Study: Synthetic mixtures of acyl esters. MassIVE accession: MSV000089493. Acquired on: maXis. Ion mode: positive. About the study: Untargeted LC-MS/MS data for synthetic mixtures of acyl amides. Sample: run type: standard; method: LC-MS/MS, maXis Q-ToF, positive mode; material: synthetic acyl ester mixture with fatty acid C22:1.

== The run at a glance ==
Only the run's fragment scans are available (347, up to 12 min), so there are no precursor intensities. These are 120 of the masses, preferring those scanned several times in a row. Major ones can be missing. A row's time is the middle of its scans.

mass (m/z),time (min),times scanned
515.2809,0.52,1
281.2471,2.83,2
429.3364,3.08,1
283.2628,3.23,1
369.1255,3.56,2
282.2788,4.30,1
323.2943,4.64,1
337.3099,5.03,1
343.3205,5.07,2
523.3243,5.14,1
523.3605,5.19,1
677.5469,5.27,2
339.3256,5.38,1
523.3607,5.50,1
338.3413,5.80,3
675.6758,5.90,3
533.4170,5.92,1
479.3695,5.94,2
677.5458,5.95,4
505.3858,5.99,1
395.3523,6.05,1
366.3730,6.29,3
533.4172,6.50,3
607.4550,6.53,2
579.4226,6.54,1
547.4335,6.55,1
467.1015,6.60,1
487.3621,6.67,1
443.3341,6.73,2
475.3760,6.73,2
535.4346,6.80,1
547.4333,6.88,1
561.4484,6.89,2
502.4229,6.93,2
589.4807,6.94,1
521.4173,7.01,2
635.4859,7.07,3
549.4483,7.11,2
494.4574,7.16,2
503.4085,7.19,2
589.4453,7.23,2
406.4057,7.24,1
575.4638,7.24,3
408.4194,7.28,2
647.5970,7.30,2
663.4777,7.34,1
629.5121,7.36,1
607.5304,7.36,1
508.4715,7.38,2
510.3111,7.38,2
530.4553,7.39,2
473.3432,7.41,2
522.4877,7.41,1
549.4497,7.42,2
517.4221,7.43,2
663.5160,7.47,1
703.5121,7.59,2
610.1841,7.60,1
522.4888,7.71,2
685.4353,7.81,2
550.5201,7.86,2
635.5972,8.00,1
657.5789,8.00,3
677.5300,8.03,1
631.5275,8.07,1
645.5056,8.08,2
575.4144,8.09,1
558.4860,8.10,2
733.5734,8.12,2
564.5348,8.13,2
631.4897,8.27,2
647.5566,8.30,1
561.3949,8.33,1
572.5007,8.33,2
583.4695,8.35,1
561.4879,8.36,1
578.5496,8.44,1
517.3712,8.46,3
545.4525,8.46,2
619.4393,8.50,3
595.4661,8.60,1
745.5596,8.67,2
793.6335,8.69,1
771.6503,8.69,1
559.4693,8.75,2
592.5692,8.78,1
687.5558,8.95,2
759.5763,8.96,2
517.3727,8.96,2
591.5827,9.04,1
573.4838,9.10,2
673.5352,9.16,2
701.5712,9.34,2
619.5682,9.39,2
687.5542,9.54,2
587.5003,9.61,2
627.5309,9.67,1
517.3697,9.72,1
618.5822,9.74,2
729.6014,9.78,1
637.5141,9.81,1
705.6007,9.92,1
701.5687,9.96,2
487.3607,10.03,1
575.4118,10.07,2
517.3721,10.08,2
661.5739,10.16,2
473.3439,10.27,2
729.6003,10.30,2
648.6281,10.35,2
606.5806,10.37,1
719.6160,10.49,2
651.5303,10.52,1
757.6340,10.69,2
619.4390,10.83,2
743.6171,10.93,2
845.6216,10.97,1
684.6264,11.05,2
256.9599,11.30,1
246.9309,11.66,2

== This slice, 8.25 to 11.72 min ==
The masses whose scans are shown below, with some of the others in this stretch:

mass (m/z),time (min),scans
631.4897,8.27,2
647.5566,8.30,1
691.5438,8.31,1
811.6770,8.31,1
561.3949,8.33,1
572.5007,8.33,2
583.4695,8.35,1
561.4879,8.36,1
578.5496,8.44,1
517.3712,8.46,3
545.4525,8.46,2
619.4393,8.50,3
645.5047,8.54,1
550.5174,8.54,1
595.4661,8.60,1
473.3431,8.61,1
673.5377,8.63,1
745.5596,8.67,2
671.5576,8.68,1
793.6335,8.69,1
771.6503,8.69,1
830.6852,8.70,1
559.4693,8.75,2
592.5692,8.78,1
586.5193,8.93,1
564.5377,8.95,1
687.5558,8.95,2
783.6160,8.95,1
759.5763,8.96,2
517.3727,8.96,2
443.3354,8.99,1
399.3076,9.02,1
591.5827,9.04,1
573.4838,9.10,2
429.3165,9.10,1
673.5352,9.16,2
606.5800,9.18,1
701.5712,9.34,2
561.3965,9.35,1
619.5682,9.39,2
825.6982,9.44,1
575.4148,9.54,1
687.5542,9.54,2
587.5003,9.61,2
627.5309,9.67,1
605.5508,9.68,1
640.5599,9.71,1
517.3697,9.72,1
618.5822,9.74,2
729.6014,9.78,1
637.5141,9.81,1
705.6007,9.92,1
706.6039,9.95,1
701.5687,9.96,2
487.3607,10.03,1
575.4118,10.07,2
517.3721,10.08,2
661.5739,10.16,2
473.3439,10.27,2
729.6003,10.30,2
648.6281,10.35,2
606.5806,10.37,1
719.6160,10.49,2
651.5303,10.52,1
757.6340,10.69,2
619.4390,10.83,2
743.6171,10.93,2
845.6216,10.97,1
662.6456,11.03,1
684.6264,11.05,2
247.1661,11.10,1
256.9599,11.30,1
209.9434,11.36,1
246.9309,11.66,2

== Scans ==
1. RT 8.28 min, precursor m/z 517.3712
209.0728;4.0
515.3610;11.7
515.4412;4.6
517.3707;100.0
Likely siloxane background ion. This scan alone may not settle the call. Estimated probability 0.93.

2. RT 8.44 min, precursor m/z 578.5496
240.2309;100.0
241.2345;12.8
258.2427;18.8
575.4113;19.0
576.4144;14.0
Tentative formulas, best first: C37H72NO3+ 0.56. If right, neutral C37H71NO3, [M+H]+. Under C37H72NO3+: assigned ions: 258.2427 C15H32NO2+, 240.2309 C15H30NO+. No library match.

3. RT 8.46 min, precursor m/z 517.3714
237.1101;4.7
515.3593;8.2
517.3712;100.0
Likely siloxane background ion. This scan alone may not settle the call. Estimated probability 0.93.

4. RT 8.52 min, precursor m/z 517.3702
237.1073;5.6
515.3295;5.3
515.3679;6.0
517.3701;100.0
Likely siloxane background ion. This scan alone may not settle the call. Estimated probability 0.93.

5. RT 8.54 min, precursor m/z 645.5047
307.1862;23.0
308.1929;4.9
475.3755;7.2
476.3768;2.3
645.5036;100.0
Tentative formulas, best first: C35H69N2O8+ 0.41. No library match.

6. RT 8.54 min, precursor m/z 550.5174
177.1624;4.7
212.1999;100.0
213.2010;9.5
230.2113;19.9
Ion C35H68NO3+, likely [M+H]+ of C35H67NO3; structure open. Estimated probability 0.73.
Assigned peaks: m/z 230.2113 C13H28NO2+ | m/z 212.1999 C13H26NO+

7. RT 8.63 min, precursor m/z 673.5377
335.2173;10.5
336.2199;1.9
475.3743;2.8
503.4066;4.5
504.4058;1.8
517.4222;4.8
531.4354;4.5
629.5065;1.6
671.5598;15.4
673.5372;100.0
Ion formula probably C40H74NaO6+. This scan alone may not settle the call. Estimated probability 0.74.
Assigned peaks: m/z 673.5372 C40H74NaO6+ precursor | m/z 531.4354 C32H60NaO4+ | m/z 475.3743 C28H52NaO4+ | m/z 335.2173 C18H32NaO4+

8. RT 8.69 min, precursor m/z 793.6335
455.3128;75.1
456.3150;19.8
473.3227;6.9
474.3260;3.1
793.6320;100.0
Ion formula probably C49H86NaO6+. This ion alone may not settle the call. Estimated probability 0.79.
Assigned peaks: m/z 793.6320 C49H86NaO6+ precursor | m/z 473.3227 C27H46NaO5+

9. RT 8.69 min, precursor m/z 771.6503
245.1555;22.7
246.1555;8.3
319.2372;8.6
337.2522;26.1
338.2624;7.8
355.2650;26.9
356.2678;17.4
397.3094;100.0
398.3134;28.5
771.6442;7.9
Ion formula probably C49H87O6+. Estimated probability 0.80.
Assigned peaks: m/z 771.6442 C49H87O6+ precursor | m/z 397.3094 C27H41O2+ | m/z 337.2522 C24H33O+

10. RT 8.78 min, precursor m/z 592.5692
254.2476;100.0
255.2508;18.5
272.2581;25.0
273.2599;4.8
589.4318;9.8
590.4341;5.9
Tentative formulas, best first: C38H74NO3+ 0.95. If right, neutral C38H73NO3, [M+H]+. Under C38H74NO3+: fragment formulas: 272.2581 C16H34NO2+, 254.2476 C16H32NO+. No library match.

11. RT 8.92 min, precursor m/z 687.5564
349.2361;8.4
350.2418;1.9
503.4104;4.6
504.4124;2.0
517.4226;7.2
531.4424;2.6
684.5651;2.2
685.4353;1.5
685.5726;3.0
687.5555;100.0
Ion formula probably C41H76NaO6+.
Assigned peaks: m/z 687.5555 C41H76NaO6+ precursor | m/z 503.4104 C32H55O4+ | m/z 349.2361 C21H33O4+

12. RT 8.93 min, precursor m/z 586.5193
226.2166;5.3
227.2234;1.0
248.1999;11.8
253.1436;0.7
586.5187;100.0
Ion C36H69NNaO3+, likely [M+Na]+ of C36H69NO3; structure open. This ion alone may not settle the call. Estimated probability 0.72.
Assigned peaks: m/z 586.5187 C36H69NNaO3+ precursor | m/z 248.1999 C16H26NO+ | m/z 226.2166 C14H28NO+

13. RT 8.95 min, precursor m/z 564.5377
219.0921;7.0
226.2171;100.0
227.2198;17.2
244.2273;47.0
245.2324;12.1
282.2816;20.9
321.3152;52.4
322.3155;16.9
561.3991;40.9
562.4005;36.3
Elutes with scan 12, and together they fit one molecule, C36H69NO3, as [M+Na]+ there and [M+H]+ here. That would make the ion C36H70NO3+.
Chance of each structure for C36H69NO3 [M+H]+: CCCCCCCCC=CCCCCCCCCCCCC(=O)NCCCCCCCCCCCCCC(=O)O (in silico), p=7% | CCCCCCCCC=CCCCCCCCCCCCC(=O)OCCCCCCCCC(=O)NCCCCC (in silico), p=3% | something else, p=90%
Assigned peaks: m/z 321.3152 C22H41O+ | m/z 244.2273 C14H30NO2+ | m/z 226.2171 C14H28NO+

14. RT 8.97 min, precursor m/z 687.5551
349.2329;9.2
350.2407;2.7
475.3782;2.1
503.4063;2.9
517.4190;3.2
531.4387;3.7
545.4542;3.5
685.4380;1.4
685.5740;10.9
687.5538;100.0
Ion formula probably C41H76NaO6+. This scan alone may not settle the call. Estimated probability 0.70.
Assigned peaks: m/z 687.5538 C41H76NaO6+ precursor | m/z 475.3782 C30H51O4+ | m/z 349.2329 C19H34NaO4+

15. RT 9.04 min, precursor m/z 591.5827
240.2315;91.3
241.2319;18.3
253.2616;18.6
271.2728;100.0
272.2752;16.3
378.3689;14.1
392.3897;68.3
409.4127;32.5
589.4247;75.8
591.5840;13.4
Ion formula probably C38H75N2O2+. Estimated probability 0.55.
Assigned peaks: m/z 591.5840 C38H75N2O2+ precursor | m/z 409.4127 C26H53N2O+ | m/z 392.3897 C26H50NO+ | m/z 271.2728 C16H35N2O+ | m/z 240.2315 C15H30NO+

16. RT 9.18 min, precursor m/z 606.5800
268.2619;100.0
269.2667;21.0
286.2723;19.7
Tentative formulas, best first: C39H76NO3+ 0.31. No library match.

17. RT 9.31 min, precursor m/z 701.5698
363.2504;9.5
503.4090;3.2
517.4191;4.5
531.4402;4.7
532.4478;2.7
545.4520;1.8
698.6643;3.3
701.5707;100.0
Ion formula probably C42H78NaO6+.
Assigned peaks: m/z 701.5707 C42H78NaO6+ precursor | m/z 545.4520 C33H62NaO4+ | m/z 532.4478 C34H60O4+• | m/z 531.4402 C34H59O4+ | m/z 503.4090 C32H55O4+ | m/z 363.2504 C20H36NaO4+

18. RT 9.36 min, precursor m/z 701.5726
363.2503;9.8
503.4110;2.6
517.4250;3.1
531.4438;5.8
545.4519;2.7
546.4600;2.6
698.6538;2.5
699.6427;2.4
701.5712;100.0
Ion formula probably C42H78NaO6+.
Assigned peaks: m/z 701.5712 C42H78NaO6+ precursor | m/z 545.4519 C33H62NaO4+ | m/z 517.4250 C33H57O4+ | m/z 503.4110 C32H55O4+ | m/z 363.2503 C20H36NaO4+

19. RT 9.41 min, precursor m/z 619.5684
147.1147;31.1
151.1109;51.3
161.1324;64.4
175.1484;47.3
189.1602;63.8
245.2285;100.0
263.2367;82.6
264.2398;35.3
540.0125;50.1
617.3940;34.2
By mass alone: 161.1324 C12H17+. No formula scored well. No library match.

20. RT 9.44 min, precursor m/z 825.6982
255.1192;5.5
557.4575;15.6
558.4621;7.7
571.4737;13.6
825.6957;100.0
Ion formula probably C53H93O6+.
Assigned peaks: m/z 825.6957 C53H93O6+ precursor | m/z 571.4737 C37H63O4+ | m/z 557.4575 C36H61O4+

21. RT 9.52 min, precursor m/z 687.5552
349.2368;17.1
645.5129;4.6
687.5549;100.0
Ion formula probably C41H76NaO6+.
Assigned peaks: m/z 687.5549 C41H76NaO6+ precursor | m/z 349.2368 C21H33O4+

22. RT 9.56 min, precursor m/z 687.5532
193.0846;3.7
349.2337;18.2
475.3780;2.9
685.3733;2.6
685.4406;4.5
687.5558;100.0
Ion formula probably C41H76NaO6+.
Assigned peaks: m/z 687.5558 C41H76NaO6+ precursor | m/z 475.3780 C30H51O4+ | m/z 349.2337 C19H34NaO4+ | m/z 193.0846 C11H13O3+

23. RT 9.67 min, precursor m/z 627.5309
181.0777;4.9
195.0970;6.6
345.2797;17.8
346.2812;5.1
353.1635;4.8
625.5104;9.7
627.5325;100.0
Ion formula probably C39H72NaO4+. This scan alone may not settle the call.

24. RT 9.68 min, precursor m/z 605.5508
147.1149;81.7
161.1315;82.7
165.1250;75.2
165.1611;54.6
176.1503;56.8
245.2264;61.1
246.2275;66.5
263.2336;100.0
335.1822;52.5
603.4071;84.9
Ion formula probably C39H73O4+.

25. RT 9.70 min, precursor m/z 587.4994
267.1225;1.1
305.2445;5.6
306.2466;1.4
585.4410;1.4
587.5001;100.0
Ion formula probably C36H68NaO4+. Estimated probability 0.81.
Assigned peaks: m/z 587.5001 C36H68NaO4+ precursor | m/z 305.2445 C18H34NaO2+

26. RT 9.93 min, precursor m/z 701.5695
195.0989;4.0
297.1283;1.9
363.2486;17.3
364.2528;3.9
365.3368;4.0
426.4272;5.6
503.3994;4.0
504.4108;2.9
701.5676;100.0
Ion C42H78NaO6+, likely [M+Na]+ of C42H78O6; structure open. This scan alone may not settle the call. Estimated probability 0.86.
Assigned peaks: m/z 701.5676 C42H78NaO6+ precursor | m/z 365.3368 C22H46NaO2+ | m/z 363.2486 C20H36NaO4+ | m/z 195.0989 C9H16NaO3+

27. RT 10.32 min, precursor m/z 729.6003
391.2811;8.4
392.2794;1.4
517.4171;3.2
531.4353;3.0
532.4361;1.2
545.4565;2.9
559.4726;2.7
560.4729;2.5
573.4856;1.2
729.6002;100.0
Ion C44H82NaO6+, likely [M+Na]+ of C44H82O6; structure open. This scan alone may not settle the call. Estimated probability 0.77.
Assigned peaks: m/z 729.6002 C44H82NaO6+ precursor | m/z 559.4726 C36H63O4+ | m/z 545.4565 C35H61O4+ | m/z 531.4353 C32H60NaO4+ | m/z 391.2811 C22H40NaO4+

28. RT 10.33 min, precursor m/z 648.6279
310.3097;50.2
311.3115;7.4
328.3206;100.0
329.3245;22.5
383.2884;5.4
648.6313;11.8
Ion formula probably C42H82NO3+. Estimated probability 0.64.
Assigned peaks: m/z 648.6313 C42H82NO3+ precursor | m/z 328.3206 C20H42NO2+ | m/z 310.3097 C20H40NO+

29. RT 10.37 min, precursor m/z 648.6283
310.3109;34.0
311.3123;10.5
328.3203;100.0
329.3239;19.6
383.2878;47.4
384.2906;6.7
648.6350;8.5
Ion formula probably C42H82NO3+. Estimated probability 0.64.
Assigned peaks: m/z 648.6350 C42H82NO3+ precursor | m/z 328.3203 C20H42NO2+ | m/z 310.3109 C20H40NO+

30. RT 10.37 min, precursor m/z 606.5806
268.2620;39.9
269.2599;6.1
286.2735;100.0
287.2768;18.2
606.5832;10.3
Ion formula probably C39H76NO3+. Estimated probability 0.67.
Assigned peaks: m/z 606.5832 C39H76NO3+ precursor | m/z 286.2735 C17H36NO2+ | m/z 268.2620 C17H34NO+

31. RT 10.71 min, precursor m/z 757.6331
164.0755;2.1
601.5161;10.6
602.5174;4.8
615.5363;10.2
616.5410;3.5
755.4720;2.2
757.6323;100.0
Ion formula probably C48H85O6+.
Assigned peaks: m/z 757.6323 C48H85O6+ precursor | m/z 615.5363 C40H71O4+ | m/z 601.5161 C39H69O4+

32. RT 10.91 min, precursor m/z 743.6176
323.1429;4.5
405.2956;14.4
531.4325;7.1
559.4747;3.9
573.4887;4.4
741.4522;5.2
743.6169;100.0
Ion formula probably C47H83O6+. This scan alone may not settle the call.

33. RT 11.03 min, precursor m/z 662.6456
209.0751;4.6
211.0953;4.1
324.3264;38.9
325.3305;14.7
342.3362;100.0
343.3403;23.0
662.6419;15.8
Tentative formulas, best first: C43H84NO3+ 0.67. If right, neutral C43H83NO3, [M+H]+. Under C43H84NO3+: assigned ions: 342.3362 C21H44NO2+, 324.3264 C21H42NO+. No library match.

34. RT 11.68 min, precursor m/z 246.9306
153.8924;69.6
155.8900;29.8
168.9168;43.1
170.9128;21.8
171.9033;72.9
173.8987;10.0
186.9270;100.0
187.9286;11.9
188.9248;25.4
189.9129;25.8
Likely inorganic or metal-containing ion. Estimated probability 0.80.

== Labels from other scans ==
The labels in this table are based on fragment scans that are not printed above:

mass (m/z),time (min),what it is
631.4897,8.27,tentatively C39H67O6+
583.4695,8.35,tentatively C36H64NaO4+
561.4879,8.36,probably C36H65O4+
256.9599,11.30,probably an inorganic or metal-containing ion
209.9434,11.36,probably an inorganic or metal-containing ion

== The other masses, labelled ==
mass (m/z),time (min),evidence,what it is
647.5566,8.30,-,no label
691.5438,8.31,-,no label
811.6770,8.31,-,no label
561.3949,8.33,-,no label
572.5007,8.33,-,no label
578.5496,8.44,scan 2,no label
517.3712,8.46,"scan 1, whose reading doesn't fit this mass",no label
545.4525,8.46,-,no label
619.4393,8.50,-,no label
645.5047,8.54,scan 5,no label
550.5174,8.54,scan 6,probably C35H67NO3 [M+H]+
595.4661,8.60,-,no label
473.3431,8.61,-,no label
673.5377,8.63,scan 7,tentatively C40H74NaO6+
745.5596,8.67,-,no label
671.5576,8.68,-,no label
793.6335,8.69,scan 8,tentatively C49H86NaO6+
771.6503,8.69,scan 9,tentatively C49H87O6+
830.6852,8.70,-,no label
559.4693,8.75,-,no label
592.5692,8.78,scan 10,no label
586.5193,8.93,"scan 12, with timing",probably [M+Na]+ of the molecule that gives 564.5377 (C36H69NO3)
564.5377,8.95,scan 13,probably C36H69NO3 [M+H]+
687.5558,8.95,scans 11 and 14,tentatively C41H76NaO6+
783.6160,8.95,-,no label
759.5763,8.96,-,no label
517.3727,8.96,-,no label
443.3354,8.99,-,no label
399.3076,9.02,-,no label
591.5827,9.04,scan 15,tentatively C38H75N2O2+
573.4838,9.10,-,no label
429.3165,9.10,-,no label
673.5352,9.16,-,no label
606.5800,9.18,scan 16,no label
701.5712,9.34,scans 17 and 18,tentatively C42H78NaO6+
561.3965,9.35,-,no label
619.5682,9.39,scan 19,no label
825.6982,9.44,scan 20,tentatively C53H93O6+
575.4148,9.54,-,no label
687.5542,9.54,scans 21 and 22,tentatively C41H76NaO6+
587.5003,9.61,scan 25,tentatively C36H68NaO4+
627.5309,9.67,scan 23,tentatively C39H72NaO4+
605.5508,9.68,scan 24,tentatively C39H73O4+
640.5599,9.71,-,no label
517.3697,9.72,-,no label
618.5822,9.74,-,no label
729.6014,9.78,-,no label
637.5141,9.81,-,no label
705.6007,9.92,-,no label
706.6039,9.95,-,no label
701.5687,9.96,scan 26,probably C42H78O6 [M+Na]+
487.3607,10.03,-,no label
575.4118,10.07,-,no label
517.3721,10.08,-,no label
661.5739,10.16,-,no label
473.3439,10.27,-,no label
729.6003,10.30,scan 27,probably C44H82O6 [M+Na]+
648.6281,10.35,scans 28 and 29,tentatively C42H82NO3+
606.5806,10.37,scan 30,tentatively C39H76NO3+
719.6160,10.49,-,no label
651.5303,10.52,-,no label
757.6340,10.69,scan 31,tentatively C48H85O6+
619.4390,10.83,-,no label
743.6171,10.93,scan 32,tentatively C47H83O6+
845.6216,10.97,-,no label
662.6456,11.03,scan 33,no label
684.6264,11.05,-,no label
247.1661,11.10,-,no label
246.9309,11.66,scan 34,probably an inorganic or metal-containing ion

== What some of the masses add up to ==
- At 8.95 min, 2 masses probably come from one molecule, C36H69NO3: 564.5377 [M+H]+ and 586.5193 [M+Na]+.